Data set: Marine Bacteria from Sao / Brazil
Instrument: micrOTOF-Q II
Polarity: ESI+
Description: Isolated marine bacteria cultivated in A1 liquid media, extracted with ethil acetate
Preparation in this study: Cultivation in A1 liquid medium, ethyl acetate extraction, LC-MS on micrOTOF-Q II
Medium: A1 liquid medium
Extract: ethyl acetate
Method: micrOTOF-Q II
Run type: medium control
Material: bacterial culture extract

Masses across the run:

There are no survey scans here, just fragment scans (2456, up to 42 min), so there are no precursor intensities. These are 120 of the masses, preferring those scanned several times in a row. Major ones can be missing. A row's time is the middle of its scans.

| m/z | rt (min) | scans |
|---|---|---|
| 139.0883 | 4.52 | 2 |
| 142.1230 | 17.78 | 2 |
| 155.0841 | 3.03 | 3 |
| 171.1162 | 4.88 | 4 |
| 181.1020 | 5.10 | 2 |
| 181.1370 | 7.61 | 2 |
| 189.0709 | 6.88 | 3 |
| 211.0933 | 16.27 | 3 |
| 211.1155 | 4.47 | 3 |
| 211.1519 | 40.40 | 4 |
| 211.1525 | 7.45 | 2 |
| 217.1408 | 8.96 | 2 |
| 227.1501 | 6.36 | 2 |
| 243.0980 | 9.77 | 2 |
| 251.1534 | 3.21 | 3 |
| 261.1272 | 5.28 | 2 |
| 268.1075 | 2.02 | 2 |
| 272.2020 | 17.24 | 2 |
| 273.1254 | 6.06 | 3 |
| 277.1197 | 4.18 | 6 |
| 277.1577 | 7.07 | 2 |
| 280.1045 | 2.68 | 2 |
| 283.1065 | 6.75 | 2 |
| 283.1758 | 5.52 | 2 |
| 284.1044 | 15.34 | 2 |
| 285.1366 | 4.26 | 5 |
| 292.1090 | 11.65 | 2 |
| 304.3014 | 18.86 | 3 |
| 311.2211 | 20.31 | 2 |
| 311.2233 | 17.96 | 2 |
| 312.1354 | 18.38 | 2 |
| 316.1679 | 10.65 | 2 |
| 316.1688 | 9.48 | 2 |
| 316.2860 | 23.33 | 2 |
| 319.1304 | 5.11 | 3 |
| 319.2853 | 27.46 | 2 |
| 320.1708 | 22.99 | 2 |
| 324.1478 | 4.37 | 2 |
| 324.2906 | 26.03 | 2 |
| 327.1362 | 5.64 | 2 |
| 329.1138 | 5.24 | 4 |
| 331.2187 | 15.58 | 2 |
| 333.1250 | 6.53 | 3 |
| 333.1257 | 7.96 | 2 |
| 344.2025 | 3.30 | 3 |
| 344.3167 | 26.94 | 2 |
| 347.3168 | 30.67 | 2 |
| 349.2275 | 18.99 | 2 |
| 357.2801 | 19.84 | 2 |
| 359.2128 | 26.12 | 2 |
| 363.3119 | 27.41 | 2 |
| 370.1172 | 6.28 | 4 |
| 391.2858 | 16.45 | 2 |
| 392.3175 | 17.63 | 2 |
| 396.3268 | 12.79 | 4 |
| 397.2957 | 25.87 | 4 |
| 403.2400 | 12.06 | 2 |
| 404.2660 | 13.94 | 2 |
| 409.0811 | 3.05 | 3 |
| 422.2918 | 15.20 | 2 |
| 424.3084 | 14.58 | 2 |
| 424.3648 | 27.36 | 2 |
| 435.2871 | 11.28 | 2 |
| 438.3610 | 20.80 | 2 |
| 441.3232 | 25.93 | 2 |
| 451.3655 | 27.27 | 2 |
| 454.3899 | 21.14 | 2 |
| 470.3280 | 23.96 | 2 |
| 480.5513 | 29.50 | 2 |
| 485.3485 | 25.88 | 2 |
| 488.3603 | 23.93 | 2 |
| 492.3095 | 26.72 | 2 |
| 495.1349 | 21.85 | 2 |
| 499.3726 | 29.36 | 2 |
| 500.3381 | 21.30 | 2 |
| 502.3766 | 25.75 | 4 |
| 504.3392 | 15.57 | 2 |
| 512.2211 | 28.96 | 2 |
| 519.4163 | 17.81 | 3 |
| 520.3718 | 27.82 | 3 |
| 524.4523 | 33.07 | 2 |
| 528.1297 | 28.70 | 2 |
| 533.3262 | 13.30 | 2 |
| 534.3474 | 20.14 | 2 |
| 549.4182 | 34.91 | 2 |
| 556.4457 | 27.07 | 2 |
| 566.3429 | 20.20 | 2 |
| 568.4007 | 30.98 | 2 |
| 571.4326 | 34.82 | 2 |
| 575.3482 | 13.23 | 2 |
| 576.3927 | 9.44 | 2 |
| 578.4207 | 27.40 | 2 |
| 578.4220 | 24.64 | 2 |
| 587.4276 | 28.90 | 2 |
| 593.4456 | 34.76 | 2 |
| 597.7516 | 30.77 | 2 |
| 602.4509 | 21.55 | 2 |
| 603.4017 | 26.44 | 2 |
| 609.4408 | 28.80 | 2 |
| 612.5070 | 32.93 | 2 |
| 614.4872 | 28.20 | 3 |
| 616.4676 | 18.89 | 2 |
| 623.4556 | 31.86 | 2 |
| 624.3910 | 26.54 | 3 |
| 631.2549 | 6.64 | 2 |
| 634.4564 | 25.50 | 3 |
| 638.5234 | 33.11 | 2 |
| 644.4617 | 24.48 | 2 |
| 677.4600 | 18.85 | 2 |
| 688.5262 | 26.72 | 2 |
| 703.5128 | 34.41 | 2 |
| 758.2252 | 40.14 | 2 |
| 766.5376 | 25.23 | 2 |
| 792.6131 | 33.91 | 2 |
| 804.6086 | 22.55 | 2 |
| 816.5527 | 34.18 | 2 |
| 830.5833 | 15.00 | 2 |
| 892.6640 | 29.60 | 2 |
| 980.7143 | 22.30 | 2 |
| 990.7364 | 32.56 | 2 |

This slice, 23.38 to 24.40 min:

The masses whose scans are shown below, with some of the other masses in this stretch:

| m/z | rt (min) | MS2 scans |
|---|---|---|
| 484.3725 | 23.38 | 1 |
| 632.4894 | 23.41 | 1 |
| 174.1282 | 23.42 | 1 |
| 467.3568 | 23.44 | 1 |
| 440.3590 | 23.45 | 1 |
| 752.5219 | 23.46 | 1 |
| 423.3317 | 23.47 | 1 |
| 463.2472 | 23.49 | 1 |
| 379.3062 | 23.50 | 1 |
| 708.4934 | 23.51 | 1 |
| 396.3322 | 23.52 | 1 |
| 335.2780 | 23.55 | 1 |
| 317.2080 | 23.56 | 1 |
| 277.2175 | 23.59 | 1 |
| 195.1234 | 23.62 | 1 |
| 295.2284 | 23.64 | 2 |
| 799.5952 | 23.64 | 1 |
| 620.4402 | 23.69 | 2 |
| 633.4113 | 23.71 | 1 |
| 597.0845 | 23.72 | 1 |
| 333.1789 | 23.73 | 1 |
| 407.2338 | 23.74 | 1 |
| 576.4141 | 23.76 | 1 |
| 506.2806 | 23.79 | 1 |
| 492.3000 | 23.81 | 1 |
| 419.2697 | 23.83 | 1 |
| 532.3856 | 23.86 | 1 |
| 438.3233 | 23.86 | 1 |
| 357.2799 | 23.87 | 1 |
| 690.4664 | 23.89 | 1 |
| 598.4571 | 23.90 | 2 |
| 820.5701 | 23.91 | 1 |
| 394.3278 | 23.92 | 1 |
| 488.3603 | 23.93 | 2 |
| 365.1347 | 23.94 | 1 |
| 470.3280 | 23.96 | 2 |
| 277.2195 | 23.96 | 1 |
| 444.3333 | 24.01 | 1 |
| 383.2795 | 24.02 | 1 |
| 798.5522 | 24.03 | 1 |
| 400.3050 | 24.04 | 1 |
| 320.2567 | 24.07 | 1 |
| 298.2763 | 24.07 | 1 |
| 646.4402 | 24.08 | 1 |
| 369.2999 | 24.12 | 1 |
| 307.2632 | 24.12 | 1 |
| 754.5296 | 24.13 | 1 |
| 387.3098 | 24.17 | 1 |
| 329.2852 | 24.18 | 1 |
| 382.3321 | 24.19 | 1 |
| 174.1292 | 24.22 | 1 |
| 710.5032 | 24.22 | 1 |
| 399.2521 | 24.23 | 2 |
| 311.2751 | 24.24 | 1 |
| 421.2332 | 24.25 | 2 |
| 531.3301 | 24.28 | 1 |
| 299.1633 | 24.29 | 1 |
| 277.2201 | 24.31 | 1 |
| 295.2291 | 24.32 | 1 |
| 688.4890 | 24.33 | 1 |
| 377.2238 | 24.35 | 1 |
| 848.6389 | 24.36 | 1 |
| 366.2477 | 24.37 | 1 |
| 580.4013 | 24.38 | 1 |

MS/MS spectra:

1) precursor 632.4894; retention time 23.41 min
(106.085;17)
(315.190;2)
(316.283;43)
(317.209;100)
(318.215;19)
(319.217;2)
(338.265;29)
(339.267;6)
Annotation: Fragments with one fitting formula: 106.085 C4H12NO2+. Tentative formulas, best first: C33H66N3O8+, score 0.13.

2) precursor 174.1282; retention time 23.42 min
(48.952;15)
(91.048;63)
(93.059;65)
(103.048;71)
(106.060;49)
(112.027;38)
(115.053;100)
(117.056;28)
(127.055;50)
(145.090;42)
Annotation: Tentative composition C12H16N+. Much of the strong signal is not assigned to this ion.

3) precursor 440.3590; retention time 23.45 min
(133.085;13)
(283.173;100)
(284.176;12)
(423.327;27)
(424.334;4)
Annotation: Losses from the precursor: NH3 to 423.327. Tentative formulas, best first: C26H50NO2S+, score 0.57. Top candidate: [M+H]+ of C26H49NO2S. If C26H50NO2S+: assigned product ions: 423.327 C26H47O2S+, 283.173 C16H27O2S+.

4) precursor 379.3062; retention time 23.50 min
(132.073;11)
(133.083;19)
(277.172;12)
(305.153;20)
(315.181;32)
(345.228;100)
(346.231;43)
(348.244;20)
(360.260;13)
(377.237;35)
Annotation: No confident match or formula.

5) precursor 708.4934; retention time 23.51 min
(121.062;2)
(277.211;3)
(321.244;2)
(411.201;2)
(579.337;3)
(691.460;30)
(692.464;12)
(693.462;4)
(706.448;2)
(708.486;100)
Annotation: Tentative composition C36H70NO12+. (p = 0.67).
Structure candidates for C36H66O12 [M+NH4]+, most likely first: Octoxynol-11, CC(C)(C)CC(C)(C)c1ccc(OCCOCCOCCOCCOCCOCCOCCOCCOCCOCCOCCO)cc1, p=31%; CCCCCCCCc1ccc(OCCOCCOCCOCCOCCOCCOCCOCCOCCOCCOCCO)cc1, p=25%; something else, p=44%
Fragment ions: 708.486: precursor; 691.460: C36H67O12+; 579.337: C28H51O12+

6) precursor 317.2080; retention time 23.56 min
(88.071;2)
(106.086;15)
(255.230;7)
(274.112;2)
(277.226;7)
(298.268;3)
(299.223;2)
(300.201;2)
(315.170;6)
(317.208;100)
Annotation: Tentative composition C18H30NaO3+. Another ion of the same compound would help confirm this.

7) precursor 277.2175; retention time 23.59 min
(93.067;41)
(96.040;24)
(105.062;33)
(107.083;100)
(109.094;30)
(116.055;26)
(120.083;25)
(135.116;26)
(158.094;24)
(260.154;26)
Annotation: The ion is C18H29O2+. Another ion of the same compound would help confirm this. Much of the strong signal is not assigned to this ion.

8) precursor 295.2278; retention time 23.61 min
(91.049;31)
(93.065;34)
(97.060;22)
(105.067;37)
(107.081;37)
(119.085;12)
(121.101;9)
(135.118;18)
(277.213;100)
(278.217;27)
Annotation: The ion is C18H31O3+. Much of the strong signal is not assigned to this ion.

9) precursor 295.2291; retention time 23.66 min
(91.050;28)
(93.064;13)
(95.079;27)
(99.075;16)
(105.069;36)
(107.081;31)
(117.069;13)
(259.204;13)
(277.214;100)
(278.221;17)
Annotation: The ion is C18H31O3+. (p = 0.97).
Fragment ions: 277.214: C18H29O2+; 259.204: C18H27O+; 117.069: C9H9+; 105.069: C8H9+

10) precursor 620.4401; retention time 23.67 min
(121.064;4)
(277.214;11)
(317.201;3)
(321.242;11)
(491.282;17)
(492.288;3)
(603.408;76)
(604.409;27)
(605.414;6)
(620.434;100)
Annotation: Tentatively Igepal CA, CC(C)(C)CC(C)(C)c1ccc(OCCOCCOCCOCCOCCOCCOCCOCCOCCO)cc1 (C32H58O10, [M+NH4]+). (p = 0.52).
Structure candidates for C32H58O10 [M+NH4]+, most likely first: Igepal CA, CC(C)(C)CC(C)(C)c1ccc(OCCOCCOCCOCCOCCOCCOCCOCCOCCO)cc1, p=52%; something else, p=48%
Fragment ions: 620.434: precursor; 603.408: C32H59O10+; 491.282: C24H43O10+; 321.242: C20H33O3+; 277.214: C18H29O2+; 121.064: C8H9O+

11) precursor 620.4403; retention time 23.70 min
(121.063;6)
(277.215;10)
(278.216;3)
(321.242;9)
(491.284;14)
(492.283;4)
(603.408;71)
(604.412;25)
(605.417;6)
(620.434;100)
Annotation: Tentatively Igepal CA, CC(C)(C)CC(C)(C)c1ccc(OCCOCCOCCOCCOCCOCCOCCOCCOCCO)cc1 (C32H58O10, [M+NH4]+). (p = 0.52).
Structure candidates for C32H58O10 [M+NH4]+, most likely first: Igepal CA, CC(C)(C)CC(C)(C)c1ccc(OCCOCCOCCOCCOCCOCCOCCOCCOCCO)cc1, p=52%; something else, p=48%
Fragment ions: 620.434: precursor; 603.408: C32H59O10+; 491.284: C24H43O10+; 321.242: C20H33O3+; 277.215: C18H29O2+; 121.063: C8H9O+

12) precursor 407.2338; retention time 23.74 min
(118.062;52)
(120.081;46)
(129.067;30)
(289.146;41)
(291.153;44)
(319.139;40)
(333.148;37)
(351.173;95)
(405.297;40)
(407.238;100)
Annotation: Fragments with one fitting formula: 120.081 C8H10N+.

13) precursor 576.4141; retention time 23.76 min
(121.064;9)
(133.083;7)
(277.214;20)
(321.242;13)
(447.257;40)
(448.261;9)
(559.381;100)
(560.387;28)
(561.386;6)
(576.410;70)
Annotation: Tentatively Anapoe-X-114, CC(C)(C)CC(C)(C)c1ccc(OCCOCCOCCOCCOCCOCCOCCOCCO)cc1 (C30H54O9, [M+NH4]+). (p = 0.63). Likely class: Benzene and substituted derivatives.
Structure candidates for C30H54O9 [M+NH4]+, most likely first: Anapoe-X-114, CC(C)(C)CC(C)(C)c1ccc(OCCOCCOCCOCCOCCOCCOCCOCCO)cc1, p=63%; something else, p=37%
Fragment ions: 576.410: precursor; 559.381: C30H55O9+; 447.257: C22H39O9+; 277.214: C18H29O2+; 121.064: C8H9O+

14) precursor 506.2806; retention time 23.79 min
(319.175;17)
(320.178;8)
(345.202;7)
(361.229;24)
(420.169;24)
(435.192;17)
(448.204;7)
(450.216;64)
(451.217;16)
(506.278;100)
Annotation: Losses from the precursor: C4H8 to 450.216. Tentative formulas, best first: C24H44NO8S+, score 0.21.

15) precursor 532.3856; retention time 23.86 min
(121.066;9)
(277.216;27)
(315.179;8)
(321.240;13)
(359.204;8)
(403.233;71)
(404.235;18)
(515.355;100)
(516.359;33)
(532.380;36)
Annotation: Tentatively CC(C)(C)CC(C)(C)c1ccc(OCCOCCOCCOCCOCCOCCOCCO)cc1 (C28H50O8, [M+NH4]+). (p = 0.64). Likely class: Benzene and substituted derivatives.
Structure candidates for C28H50O8 [M+NH4]+, most likely first: CC(C)(C)CC(C)(C)c1ccc(OCCOCCOCCOCCOCCOCCOCCO)cc1, p=64%; CCCCCC(C)(C)c1ccc(OCCOCCOCCOCCOCCOCCOCCO)cc1, p=3%; something else, p=33%
Fragment ions: 532.380: precursor; 515.355: C28H51O8+; 403.233: C20H35O8+; 359.204: C18H31O7+; 315.179: C16H27O6+; 277.216: C18H29O2+; 121.066: C8H9O+

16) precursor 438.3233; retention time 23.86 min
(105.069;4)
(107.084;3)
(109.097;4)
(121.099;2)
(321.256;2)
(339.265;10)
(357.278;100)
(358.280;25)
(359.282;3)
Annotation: The ion is C25H44NO5+. (p = 0.97). Likely class: Steroids and steroid derivatives.
Fragment ions: 357.278: C24H37O2+; 339.265: C24H35O+

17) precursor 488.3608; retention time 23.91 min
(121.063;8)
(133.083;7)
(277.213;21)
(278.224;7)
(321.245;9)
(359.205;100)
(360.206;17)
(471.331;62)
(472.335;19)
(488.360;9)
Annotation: [M+NH4]+ of C26H46O7, probably CC(C)(C)CC(C)(C)c1ccc(OCCOCCOCCOCCOCCOCCO)cc1. (p = 0.71).
Structure candidates for C26H46O7 [M+NH4]+, most likely first: CC(C)(C)CC(C)(C)c1ccc(OCCOCCOCCOCCOCCOCCO)cc1, p=71%; something else, p=29%
Fragment ions: 488.360: precursor; 471.331: C26H47O7+; 359.205: C18H31O7+; 121.063: C8H9O+

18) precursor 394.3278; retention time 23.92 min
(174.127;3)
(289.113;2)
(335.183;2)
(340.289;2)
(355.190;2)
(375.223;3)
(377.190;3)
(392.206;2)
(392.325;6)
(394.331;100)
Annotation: Fragments with one fitting formula: 174.127 C12H16N+.

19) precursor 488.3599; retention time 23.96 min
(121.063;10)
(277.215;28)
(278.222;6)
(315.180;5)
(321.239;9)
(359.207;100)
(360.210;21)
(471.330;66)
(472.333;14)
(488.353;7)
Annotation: [M+NH4]+ of C26H46O7, probably CC(C)(C)CC(C)(C)c1ccc(OCCOCCOCCOCCOCCOCCO)cc1. (p = 0.74). Likely class: Benzene and substituted derivatives.
Structure candidates for C26H46O7 [M+NH4]+, most likely first: CC(C)(C)CC(C)(C)c1ccc(OCCOCCOCCOCCOCCOCCO)cc1, p=74%; something else, p=26%
Fragment ions: 488.353: precursor; 471.330: C26H47O7+; 359.207: C18H31O7+; 315.180: C16H27O6+; 121.063: C8H9O+

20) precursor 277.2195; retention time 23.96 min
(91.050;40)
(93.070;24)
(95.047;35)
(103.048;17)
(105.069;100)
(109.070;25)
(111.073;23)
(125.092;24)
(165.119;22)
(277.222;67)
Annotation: Fragments with one fitting formula: 103.048 C3H7N2O2+.

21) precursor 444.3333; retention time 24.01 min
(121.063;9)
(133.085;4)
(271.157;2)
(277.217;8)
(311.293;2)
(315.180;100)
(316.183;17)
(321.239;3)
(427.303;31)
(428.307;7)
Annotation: [M+NH4]+ of C24H42O6, probably CC(C)(C)CC(C)(C)c1ccc(OCCOCCOCCOCCOCCO)cc1. (p = 0.74).
Structure candidates for C24H42O6 [M+NH4]+, most likely first: CC(C)(C)CC(C)(C)c1ccc(OCCOCCOCCOCCOCCO)cc1, p=74%; something else, p=26%
Fragment ions: 427.303: C24H43O6+; 315.180: C16H27O6+

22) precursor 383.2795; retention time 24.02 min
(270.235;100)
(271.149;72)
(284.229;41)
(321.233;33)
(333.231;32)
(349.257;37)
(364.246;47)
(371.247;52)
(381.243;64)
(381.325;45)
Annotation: Tentative composition C22H39O5+. Another ion of the same compound would help confirm this.

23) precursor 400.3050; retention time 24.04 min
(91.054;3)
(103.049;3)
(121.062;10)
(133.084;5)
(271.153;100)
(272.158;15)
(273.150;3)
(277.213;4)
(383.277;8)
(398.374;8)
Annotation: Tentatively Triton X-45(n=4), CC(C)(C)CC(C)(C)c1ccc(OCCOCCOCCOCCO)cc1 (C22H38O5, [M+NH4]+). (p = 0.51). Likely class: Benzene and substituted derivatives.
Structure candidates for C22H38O5 [M+NH4]+, most likely first: Triton X-45(n=4), CC(C)(C)CC(C)(C)c1ccc(OCCOCCOCCOCCO)cc1, p=51%; CCCCCC(C)(C)c1ccc(OCCOCCOCCOCCO)cc1, p=3%; something else, p=46%
Fragment ions: 383.277: C22H39O5+; 271.153: C14H23O5+

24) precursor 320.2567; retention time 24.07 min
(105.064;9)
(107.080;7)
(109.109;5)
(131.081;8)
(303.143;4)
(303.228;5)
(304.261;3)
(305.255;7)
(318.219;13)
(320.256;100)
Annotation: Tentative composition C18H35NNaO2+. Another ion of the same compound would help confirm this.

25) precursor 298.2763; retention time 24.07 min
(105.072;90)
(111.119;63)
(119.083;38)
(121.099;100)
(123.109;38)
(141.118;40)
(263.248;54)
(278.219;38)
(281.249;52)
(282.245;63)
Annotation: Tentative composition C18H36NO2+. Much of the strong signal is not assigned to this ion.

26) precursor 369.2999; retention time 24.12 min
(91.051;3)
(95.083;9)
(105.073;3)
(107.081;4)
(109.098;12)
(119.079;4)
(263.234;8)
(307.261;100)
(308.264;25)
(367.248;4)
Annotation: Tentative formulas, best first: C22H41O4+, score 0.13.

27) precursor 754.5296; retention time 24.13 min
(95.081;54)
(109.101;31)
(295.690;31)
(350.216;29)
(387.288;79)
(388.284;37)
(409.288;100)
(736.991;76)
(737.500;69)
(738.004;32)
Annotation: Losses from the precursor: NH3 to 737.500. Fragments with one fitting formula: 109.101 C8H13+.

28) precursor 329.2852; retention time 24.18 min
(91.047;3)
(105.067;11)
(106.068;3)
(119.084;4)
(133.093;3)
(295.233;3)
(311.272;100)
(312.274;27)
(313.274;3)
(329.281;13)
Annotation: Tentative composition C23H37O+. (p = 0.56).
Fragment ions: 329.281: precursor; 311.272: C23H35+

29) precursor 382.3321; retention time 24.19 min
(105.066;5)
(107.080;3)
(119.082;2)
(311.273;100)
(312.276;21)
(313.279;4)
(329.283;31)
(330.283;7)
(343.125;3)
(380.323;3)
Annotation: C23H44NO3+; most likely C23H40O3 as [M+NH4]+. No structure assigned. (p = 0.76).
Structure candidates for C23H40O3 [M+NH4]+, most likely first: 24-Nor-5beta-cholane-3alpha,7alpha,12alpha-triol, CCC(C)C1CCC2C3C(O)CC4CC(O)CCC4(C)C3CC(O)C12C, p=44%; CCCC(C)C1C(O)CC2C1CCC1C2C(O)CC2CC(O)CCC21C, p=5%; 24-Nor-5beta-cholane-3alpha,7alpha,23-triol, CC(CCO)C1CCC2C3C(O)CC4CC(O)CCC4(C)C3CCC12C, p=4%; something else, p=47%
Fragment ions: 329.283: C23H37O+; 311.273: C23H35+

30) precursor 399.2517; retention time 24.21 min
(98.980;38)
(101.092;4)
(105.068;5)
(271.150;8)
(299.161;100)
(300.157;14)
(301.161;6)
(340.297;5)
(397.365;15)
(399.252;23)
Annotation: Likely Tri(butoxyethyl)phosphate, CCCCOCCOP(=O)(OCCOCCCC)OCCOCCCC or a close isomer (C18H39O7P, [M+H]+). (p = 0.88). Likely class: Organic phosphoric acids and derivatives.
Structure candidates for C18H39O7P [M+H]+, most likely first: Tri(butoxyethyl)phosphate, CCCCOCCOP(=O)(OCCOCCCC)OCCOCCCC, p=40%; something else, p=60%
Fragment ions: 399.252: precursor; 299.161: C12H28O6P+

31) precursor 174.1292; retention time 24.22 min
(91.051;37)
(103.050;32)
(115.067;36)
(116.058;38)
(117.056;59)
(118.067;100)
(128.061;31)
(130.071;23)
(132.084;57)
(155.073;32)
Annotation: C12H16N+; most likely C12H15N as [M+H]+. No structure assigned. Much of the strong signal is not assigned to this ion.

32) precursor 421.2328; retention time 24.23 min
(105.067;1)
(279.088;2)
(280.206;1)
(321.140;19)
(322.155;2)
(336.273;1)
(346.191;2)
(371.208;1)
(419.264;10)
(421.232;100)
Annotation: Comes out with scan 30, and together they fit one molecule, C18H39O7P, as [M+H]+ there and [M+Na]+ here. Tentatively Tri(butoxyethyl)phosphate, CCCCOCCOP(=O)(OCCOCCCC)OCCOCCCC (C18H39O7P, [M+Na]+). (p = 0.58).
Structure candidates for C18H39O7P [M+Na]+, most likely first: Tri(butoxyethyl)phosphate, CCCCOCCOP(=O)(OCCOCCCC)OCCOCCCC, p=58%; something else, p=42%
Fragment ions: 421.232: precursor; 321.140: C12H27NaO6P+

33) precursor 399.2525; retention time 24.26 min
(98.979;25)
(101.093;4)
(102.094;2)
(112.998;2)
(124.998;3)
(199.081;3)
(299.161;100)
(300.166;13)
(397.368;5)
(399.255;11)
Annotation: Likely Tri(butoxyethyl)phosphate, CCCCOCCOP(=O)(OCCOCCCC)OCCOCCCC or a close isomer (C18H39O7P, [M+H]+). (p = 0.88).
Structure candidates for C18H39O7P [M+H]+, most likely first: Tri(butoxyethyl)phosphate, CCCCOCCOP(=O)(OCCOCCCC)OCCOCCCC, p=48%; something else, p=52%
Fragment ions: 299.161: C12H28O6P+

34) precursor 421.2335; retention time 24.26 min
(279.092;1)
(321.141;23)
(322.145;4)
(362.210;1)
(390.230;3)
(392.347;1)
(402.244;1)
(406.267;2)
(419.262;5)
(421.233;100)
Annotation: Elutes with scan 30, and the two masses fit one molecule, C18H39O7P, as [M+H]+ there and [M+Na]+ here. Likely Tri(butoxyethyl)phosphate, CCCCOCCOP(=O)(OCCOCCCC)OCCOCCCC or a close isomer (C18H39O7P, [M+Na]+). (p = 0.82). Likely class: Organic phosphoric acids and derivatives. Another ion of the same compound would help confirm this.
Fragment ions: 421.233: precursor; 321.141: C12H27NaO6P+

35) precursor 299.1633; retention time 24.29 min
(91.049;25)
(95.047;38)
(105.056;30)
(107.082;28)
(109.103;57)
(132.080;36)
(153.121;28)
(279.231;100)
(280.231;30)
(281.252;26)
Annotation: Tentative composition C12H28O6P+. May be an in-source fragment. Much of the strong signal is not assigned to this ion.

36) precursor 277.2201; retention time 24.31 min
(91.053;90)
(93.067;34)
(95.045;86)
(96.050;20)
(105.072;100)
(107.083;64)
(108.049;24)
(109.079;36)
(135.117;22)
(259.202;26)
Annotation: No confident match or formula.

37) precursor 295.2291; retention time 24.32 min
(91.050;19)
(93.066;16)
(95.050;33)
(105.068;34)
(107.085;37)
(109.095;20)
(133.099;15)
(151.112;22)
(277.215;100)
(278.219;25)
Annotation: C18H31O3+; most likely C18H30O3 as [M+H]+. No structure assigned. (p = 0.75).
Fragment ions: 277.215: C18H29O2+; 151.112: C10H15O+; 133.099: C10H13+; 107.085: C8H11+; 105.068: C8H9+; 95.050: C6H7O+

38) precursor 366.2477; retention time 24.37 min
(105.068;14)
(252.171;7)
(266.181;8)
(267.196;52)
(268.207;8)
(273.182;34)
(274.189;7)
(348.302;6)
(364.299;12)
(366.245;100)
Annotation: Tentative formulas, best first: C21H36NO2S+, score 0.18.

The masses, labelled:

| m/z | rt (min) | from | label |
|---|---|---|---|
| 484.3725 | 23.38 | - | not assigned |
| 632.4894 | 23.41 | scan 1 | not assigned |
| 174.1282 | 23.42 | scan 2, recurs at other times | tentatively C12H16N+ (the spectrum may be mixed) (perhaps background, or a peak's tail) |
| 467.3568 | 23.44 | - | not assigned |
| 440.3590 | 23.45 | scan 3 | not assigned |
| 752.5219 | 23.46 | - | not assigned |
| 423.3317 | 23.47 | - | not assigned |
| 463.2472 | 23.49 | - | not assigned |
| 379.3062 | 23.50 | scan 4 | not assigned |
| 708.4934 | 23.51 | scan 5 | tentatively C36H70NO12+ |
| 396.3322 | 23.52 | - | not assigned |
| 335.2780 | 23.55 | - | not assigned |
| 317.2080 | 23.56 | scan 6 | tentatively C18H30NaO3+ |
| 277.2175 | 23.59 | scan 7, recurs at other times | probably C18H29O2+ (the spectrum may be mixed) (perhaps background, or a peak's tail) |
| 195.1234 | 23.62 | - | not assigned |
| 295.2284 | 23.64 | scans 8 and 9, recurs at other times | probably C18H31O3+ (the spectrum may be mixed) (perhaps background, or a peak's tail) |
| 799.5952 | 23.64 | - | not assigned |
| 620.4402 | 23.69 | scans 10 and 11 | tentatively Igepal CA, C32H58O10 [M+NH4]+, usually a lab contaminant |
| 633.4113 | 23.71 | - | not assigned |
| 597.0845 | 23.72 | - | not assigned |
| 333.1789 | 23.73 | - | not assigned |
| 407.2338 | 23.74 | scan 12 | not assigned |
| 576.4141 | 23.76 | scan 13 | tentatively Anapoe-X-114, C30H54O9 [M+NH4]+, usually a lab contaminant |
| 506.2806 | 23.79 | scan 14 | not assigned |
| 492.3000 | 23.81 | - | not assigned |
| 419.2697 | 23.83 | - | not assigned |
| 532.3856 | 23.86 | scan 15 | tentatively CC(C)(C)CC(C)(C)c1ccc(OCCOCCOCCOCCOCCOCCOCCO)cc1, C28H50O8 [M+NH4]+, usually a lab contaminant |
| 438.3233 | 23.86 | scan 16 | C25H44NO5+ |
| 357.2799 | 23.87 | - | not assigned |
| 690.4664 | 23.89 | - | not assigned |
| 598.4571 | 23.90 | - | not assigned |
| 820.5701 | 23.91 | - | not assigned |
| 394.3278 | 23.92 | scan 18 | not assigned |
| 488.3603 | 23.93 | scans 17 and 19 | likely CC(C)(C)CC(C)(C)c1ccc(OCCOCCOCCOCCOCCOCCO)cc1, C26H46O7 [M+NH4]+, usually a lab contaminant |
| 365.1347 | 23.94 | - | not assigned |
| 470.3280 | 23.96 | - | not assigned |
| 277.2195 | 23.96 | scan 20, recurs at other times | not assigned (perhaps background, or a peak's tail) |
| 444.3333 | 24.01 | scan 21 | likely CC(C)(C)CC(C)(C)c1ccc(OCCOCCOCCOCCOCCO)cc1, C24H42O6 [M+NH4]+, usually a lab contaminant |
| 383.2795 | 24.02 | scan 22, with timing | probably [M+H]+ of the molecule that gives 400.3050 (tentatively Triton X-45(n=4)), usually a lab contaminant |
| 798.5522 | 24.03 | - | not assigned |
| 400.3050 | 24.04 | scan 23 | tentatively Triton X-45(n=4), C22H38O5 [M+NH4]+, usually a lab contaminant |
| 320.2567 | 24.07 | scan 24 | tentatively C18H35NNaO2+ |
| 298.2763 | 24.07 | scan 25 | tentatively C18H36NO2+ (the spectrum may be mixed) |
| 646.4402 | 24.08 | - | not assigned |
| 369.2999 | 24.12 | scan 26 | not assigned |
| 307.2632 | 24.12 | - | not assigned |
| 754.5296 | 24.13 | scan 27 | not assigned |
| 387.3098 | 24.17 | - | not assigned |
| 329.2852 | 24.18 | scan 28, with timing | probably [M+H-2H2O]+ of the molecule that gives 382.3321 (C23H40O3) |
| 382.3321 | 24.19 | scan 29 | probably C23H40O3 [M+NH4]+ |
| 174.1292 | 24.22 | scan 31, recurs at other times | probably C12H15N [M+H]+ (the spectrum may be mixed) (perhaps background, or a peak's tail) |
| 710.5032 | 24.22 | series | probably a PEG-type polymer or detergent, in a series 44.026 Da apart in neutral mass |
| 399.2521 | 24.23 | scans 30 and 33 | likely Tri(butoxyethyl)phosphate or an isomer, C18H39O7P [M+H]+, usually a lab contaminant |
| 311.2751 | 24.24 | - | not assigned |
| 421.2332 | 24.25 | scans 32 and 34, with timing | probably [M+Na]+ of the molecule that gives 399.2521 (likely Tri(butoxyethyl)phosphate or an isomer), usually a lab contaminant |
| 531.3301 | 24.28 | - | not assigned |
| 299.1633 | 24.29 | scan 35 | tentatively C12H28O6P+ (the spectrum may be mixed) |
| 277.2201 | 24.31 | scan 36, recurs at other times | not assigned (perhaps background, or a peak's tail) |
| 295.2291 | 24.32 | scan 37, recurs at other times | probably C18H30O3 [M+H]+ (perhaps background, or a peak's tail) |
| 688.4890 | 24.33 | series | probably a PEG-type polymer or detergent, in a series 44.026 Da apart in neutral mass |
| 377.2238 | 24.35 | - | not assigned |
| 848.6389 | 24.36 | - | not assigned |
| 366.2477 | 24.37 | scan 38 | not assigned |
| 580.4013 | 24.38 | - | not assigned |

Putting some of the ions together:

- At 24.04 min, 2 masses probably come from one molecule, tentatively Triton X-45(n=4) (C22H38O5), usually a lab contaminant: 400.3050 [M+NH4]+ and 383.2795 [M+H]+.
- At 24.19 min, 2 masses probably come from one molecule, C23H40O3: 382.3321 [M+NH4]+ and 329.2852 [M+H-2H2O]+.
- At 24.23 min, 2 masses probably come from one molecule, likely Tri(butoxyethyl)phosphate or an isomer (C18H39O7P), usually a lab contaminant: 399.2521 [M+H]+ and 421.2332 [M+Na]+.